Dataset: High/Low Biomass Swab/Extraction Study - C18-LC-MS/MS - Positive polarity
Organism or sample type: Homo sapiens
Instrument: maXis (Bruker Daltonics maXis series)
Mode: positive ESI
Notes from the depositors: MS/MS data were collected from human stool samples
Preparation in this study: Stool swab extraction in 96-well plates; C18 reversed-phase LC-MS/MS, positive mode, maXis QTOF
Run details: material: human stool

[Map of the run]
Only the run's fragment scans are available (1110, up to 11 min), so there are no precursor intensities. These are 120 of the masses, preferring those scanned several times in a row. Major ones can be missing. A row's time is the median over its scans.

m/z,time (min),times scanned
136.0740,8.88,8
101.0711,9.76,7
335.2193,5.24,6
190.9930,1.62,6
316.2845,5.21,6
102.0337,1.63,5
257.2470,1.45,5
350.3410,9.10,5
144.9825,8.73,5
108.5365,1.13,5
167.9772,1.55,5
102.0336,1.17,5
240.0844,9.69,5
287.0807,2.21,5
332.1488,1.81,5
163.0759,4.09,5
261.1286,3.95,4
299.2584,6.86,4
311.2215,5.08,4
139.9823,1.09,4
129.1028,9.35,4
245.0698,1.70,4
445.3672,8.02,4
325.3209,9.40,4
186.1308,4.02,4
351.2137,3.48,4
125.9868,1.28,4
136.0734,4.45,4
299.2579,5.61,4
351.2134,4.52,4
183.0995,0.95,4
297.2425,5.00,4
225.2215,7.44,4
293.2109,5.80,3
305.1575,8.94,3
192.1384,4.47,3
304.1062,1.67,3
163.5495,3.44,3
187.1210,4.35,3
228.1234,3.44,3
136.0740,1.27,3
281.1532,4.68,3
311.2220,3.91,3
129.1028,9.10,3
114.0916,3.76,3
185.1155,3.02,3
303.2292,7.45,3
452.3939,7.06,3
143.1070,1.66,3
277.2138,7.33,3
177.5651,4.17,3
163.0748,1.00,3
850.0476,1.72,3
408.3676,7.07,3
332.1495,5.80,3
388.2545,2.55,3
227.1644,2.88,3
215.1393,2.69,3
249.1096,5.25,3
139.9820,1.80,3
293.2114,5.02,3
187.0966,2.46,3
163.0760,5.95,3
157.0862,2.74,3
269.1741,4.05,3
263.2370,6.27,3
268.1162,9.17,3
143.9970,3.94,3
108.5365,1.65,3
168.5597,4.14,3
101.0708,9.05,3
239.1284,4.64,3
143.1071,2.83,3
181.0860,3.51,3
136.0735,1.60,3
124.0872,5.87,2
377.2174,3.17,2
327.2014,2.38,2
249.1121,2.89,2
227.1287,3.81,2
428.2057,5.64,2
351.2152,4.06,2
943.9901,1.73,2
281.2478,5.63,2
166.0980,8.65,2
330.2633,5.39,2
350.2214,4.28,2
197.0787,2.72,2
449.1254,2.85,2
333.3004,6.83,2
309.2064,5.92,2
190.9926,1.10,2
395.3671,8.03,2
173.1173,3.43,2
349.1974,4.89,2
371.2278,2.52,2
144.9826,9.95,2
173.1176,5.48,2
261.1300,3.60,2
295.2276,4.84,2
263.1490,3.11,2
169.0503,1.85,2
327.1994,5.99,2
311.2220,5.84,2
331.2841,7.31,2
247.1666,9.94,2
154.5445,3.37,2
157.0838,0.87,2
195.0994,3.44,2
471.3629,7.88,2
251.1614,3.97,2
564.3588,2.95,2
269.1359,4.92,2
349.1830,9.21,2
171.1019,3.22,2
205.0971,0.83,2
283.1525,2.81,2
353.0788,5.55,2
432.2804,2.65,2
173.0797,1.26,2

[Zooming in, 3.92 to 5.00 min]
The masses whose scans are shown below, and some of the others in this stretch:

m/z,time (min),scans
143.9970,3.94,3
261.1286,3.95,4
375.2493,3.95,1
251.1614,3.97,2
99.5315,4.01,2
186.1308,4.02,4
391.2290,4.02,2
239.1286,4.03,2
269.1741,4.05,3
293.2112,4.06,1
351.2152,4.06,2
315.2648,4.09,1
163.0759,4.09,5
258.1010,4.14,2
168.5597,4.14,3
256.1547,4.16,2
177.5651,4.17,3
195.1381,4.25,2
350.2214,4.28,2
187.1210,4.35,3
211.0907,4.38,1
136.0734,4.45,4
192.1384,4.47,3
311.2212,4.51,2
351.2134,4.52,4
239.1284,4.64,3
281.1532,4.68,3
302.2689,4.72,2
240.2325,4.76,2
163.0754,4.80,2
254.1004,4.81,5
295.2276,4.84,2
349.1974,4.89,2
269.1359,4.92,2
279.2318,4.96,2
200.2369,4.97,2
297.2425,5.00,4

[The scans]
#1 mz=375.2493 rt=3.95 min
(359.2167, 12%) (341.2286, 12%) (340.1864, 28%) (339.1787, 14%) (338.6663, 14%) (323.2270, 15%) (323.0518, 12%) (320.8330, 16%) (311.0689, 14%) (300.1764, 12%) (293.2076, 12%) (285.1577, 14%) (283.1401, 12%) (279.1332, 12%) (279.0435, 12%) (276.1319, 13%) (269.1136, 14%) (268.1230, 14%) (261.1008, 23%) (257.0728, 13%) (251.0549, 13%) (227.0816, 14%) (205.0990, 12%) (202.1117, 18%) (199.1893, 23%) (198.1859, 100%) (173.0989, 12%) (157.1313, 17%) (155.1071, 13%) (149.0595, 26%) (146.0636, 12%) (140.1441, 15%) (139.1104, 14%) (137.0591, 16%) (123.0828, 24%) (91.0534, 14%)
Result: Ion formula probably C18H35N2O6+. Much of the strong signal is not assigned to this ion.

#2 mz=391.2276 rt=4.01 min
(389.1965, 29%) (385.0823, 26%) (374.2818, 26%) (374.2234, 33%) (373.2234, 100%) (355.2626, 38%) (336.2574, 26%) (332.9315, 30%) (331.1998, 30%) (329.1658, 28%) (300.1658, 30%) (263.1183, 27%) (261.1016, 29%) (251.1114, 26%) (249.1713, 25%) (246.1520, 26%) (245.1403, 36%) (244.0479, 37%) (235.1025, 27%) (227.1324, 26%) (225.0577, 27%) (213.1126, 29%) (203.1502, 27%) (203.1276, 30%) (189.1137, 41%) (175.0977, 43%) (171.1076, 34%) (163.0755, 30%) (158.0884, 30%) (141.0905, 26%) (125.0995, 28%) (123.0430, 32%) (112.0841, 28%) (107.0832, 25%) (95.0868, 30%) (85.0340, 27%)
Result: Precursor loses C3H9NO2 to 300.1658. By mass alone: 95.0868 C7H11+.

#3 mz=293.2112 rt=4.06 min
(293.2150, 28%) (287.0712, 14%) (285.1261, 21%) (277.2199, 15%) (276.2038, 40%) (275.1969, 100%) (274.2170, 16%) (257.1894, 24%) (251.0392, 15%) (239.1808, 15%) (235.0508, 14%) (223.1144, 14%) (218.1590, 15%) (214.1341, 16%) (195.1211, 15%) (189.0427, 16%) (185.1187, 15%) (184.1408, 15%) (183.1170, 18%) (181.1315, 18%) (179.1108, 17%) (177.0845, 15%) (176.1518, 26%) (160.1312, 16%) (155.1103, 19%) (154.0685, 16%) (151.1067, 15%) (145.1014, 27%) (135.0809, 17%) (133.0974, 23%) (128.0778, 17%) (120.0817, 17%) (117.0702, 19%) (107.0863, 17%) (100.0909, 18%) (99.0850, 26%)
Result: Precursor loses 2 H2O to 257.1894, 3 H2O to 239.1808. By mass alone: 145.1014 C11H13+, 117.0702 C9H9+, 107.0863 C8H11+.

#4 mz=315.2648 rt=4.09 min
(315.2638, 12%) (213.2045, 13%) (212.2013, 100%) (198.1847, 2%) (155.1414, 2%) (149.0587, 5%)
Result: [M+H]+ of C17H34N2O3; best candidate, uncertain: 2-[3-(decanoylamino)propyl-dimethylazaniumyl]acetate, CCCCCCCCCC(=O)NCCC[N+](C)(C)CC(=O)[O-]. Confidence 0.54.
Chance of each structure for C17H34N2O3 [M+H]+: 2-[3-(decanoylamino)propyl-dimethylazaniumyl]acetate, CCCCCCCCCC(=O)NCCC[N+](C)(C)CC(=O)[O-]: 54%; other: 46%
Assigned peaks: 149.0587 = C9H9O2+; 212.2013 = C13H26NO+; 315.2638 = precursor

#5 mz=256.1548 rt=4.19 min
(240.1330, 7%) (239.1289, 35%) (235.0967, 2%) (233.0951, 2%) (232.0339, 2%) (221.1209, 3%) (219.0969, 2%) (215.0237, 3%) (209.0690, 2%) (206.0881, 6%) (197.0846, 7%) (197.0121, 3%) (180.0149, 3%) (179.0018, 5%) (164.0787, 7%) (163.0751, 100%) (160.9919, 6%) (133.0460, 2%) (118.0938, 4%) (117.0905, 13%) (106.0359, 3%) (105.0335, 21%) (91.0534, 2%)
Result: C13H22NO4+; most likely C13H18O4 as [M+NH4]+. No structure assigned. Confidence 0.96.
Chance of each structure for C13H18O4 [M+NH4]+: 1-(2-hydroxypropoxy)propan-2-yl benzoate, CC(O)COCC(C)OC(=O)c1ccccc1: 28%; 1-(1-hydroxypropan-2-yloxy)propan-2-yl benzoate, CC(CO)OCC(C)OC(=O)c1ccccc1: 9%; 2-(2-hydroxypropoxy)propyl benzoate, CC(O)COC(C)COC(=O)c1ccccc1: 7%; 2-(1-hydroxypropan-2-yloxy)propyl benzoate, CC(CO)OC(C)COC(=O)c1ccccc1: 3%; other: 53%
Assigned peaks: 105.0335 = C7H5O+; 117.0905 = C6H13O2+; 163.0751 = C10H11O2+; 239.1289 = C13H19O4+ (loss of NH3)

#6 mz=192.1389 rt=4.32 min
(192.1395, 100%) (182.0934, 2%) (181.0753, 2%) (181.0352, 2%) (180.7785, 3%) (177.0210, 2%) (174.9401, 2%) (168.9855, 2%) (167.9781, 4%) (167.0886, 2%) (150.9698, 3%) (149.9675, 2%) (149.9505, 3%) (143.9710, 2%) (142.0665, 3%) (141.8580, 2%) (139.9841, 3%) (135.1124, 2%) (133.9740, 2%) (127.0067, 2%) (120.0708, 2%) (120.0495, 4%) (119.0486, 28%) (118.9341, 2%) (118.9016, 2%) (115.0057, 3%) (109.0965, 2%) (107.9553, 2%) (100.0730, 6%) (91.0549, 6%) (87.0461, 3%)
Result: Composition C12H18NO+; not identified further. Confidence 1.00. Class: Benzene and substituted derivatives.
Assigned peaks: 91.0549 = C7H7+; 119.0486 = C8H7O+ (loss of C4H11N); 192.1395 = precursor

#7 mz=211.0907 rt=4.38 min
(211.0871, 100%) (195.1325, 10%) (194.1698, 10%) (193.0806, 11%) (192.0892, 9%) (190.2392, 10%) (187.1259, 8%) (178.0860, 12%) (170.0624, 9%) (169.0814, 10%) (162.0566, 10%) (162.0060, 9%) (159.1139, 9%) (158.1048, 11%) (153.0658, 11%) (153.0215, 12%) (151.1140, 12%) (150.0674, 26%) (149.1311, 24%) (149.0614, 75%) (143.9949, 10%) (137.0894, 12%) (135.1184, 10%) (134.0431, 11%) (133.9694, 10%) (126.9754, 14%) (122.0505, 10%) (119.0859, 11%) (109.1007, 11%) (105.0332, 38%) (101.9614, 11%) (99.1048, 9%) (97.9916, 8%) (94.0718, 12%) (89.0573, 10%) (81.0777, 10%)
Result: Precursor loses H2O to 193.0806, C2H2O3 to 137.0894. By mass alone: 135.1184 C10H15+, 119.0859 C9H11+.

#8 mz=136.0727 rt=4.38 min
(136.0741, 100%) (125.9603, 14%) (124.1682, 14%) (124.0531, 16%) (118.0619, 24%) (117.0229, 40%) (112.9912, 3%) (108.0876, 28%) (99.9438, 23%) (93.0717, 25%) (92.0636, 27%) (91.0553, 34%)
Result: Precursor loses H2O to 118.0619.

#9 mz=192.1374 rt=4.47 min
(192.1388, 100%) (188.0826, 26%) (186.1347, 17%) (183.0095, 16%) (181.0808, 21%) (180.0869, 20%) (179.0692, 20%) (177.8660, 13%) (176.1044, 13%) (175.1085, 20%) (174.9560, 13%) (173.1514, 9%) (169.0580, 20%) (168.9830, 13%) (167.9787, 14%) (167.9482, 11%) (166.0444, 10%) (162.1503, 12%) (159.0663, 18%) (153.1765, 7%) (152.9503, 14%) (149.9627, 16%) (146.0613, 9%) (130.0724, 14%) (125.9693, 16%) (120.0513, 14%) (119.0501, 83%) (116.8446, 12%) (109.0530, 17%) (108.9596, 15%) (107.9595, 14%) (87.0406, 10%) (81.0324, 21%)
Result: Composition C12H18NO+; not identified further. A better scan would help confirm this. Much of the strong signal is not assigned to this ion.

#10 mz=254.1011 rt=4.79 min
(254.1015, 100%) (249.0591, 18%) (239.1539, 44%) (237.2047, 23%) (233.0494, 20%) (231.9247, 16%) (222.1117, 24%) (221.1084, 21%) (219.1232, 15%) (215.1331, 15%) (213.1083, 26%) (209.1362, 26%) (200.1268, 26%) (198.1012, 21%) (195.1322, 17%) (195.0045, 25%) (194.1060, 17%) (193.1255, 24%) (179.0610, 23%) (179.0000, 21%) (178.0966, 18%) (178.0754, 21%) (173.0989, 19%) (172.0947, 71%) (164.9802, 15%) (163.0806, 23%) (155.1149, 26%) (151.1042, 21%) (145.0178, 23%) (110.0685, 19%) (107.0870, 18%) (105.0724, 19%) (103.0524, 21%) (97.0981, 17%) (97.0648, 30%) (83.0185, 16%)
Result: Ion formula probably C10H17NNaO5+. A better scan would help confirm this. Much of the strong signal is not assigned to this ion.

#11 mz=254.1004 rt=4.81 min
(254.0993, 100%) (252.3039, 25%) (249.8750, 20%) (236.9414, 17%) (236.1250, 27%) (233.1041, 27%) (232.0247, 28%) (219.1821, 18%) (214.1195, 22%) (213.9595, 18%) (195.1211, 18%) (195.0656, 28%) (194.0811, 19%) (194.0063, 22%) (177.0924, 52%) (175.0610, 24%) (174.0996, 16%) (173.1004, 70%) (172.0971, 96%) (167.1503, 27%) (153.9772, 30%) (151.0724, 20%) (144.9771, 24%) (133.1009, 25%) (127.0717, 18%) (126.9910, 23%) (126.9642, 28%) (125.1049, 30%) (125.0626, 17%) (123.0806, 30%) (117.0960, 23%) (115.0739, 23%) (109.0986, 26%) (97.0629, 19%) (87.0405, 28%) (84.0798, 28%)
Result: Ion formula probably C10H17NNaO5+. A better scan would help confirm this.

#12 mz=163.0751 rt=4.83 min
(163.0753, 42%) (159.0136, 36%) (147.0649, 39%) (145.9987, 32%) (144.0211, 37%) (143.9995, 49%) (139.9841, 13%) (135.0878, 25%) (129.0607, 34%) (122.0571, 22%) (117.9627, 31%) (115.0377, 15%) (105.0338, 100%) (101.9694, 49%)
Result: Ion formula probably C10H11O2+. A better scan would help confirm this. Much of the strong signal is not assigned to this ion.

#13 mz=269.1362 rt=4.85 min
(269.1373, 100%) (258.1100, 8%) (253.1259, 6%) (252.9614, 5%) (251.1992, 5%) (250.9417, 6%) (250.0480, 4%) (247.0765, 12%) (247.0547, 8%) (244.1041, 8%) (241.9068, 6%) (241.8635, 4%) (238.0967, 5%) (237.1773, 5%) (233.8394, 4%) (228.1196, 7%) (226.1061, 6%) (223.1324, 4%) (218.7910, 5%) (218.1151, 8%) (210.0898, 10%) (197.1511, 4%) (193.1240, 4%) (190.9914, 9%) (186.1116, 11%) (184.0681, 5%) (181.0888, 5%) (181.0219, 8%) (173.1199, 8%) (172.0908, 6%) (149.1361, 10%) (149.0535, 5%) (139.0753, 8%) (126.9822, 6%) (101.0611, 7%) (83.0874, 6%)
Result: Ion formula probably C12H22NaO5+. This ion alone may not settle the call.

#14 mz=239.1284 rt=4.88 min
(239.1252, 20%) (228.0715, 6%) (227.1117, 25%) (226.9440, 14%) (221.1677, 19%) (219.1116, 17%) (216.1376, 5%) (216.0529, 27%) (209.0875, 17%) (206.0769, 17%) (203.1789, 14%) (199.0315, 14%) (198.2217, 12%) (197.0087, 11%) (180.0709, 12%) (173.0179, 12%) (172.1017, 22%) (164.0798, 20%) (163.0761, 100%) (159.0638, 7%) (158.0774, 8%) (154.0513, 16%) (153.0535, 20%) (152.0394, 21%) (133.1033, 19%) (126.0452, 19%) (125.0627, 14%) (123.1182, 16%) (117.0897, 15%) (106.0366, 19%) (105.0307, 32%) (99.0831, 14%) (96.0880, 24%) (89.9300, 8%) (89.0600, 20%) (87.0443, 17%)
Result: Ion formula probably C13H19O4+. Much of the strong signal is not assigned to this ion.

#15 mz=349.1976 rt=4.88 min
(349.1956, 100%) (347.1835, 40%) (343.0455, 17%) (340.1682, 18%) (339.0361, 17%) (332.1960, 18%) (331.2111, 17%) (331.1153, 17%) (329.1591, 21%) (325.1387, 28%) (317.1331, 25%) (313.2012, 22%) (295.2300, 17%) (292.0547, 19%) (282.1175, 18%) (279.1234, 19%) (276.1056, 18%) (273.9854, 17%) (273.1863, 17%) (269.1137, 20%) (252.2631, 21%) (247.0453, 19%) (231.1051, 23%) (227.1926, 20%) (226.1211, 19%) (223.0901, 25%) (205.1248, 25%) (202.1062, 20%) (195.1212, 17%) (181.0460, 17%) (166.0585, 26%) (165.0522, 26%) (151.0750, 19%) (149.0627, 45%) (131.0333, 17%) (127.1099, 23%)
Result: Ion formula probably C18H30NaO5+. This ion alone may not settle the call. Much of the strong signal is not assigned to this ion.

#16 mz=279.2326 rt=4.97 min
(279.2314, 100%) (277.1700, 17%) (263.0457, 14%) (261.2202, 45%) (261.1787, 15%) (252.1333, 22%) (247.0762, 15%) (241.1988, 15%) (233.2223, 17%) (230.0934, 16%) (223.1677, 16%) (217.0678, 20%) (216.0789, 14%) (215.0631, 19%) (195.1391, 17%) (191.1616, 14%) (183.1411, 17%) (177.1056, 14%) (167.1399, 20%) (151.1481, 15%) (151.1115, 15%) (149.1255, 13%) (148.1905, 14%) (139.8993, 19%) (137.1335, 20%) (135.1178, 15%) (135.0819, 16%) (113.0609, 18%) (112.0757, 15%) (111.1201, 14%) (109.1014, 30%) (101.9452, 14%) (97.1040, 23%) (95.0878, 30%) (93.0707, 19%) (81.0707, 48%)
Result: Composition C18H31O2+; not identified further. Much of the strong signal is not assigned to this ion.

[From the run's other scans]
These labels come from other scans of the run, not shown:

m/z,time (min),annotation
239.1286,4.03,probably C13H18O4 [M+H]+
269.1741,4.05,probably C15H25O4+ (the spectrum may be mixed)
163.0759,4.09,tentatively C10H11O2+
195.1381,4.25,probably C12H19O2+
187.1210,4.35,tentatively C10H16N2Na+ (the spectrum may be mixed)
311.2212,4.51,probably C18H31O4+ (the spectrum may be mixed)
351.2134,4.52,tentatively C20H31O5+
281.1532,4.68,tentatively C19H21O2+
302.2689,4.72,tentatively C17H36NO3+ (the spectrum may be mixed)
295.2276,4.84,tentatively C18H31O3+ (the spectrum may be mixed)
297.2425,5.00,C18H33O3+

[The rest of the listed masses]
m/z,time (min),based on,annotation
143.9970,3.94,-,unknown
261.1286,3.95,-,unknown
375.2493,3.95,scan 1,tentatively C18H35N2O6+ (the spectrum may be mixed)
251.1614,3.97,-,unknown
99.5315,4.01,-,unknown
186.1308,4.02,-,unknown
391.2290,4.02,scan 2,unknown
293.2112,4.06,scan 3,unknown
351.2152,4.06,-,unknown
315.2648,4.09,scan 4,"tentatively 2-[3-(decanoylamino)propyl-dimethylazaniumyl]acetate, C17H34N2O3 [M+H]+, usually a lab contaminant"
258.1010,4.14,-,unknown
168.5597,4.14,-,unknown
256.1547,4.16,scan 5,probably C13H18O4 [M+NH4]+
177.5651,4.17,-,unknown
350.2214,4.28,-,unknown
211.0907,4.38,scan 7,unknown
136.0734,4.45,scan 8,unknown
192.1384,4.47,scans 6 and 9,C12H18NO+
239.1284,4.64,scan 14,tentatively C13H19O4+ (the spectrum may be mixed)
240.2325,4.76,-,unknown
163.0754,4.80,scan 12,tentatively C10H11O2+ (the spectrum may be mixed)
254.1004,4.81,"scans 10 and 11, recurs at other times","tentatively C10H17NNaO5+ (the spectrum may be mixed) (perhaps background, or a peak's tail)"
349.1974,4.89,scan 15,tentatively C18H30NaO5+ (the spectrum may be mixed)
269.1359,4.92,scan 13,tentatively C12H22NaO5+
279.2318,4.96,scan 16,probably C18H31O2+ (the spectrum may be mixed)
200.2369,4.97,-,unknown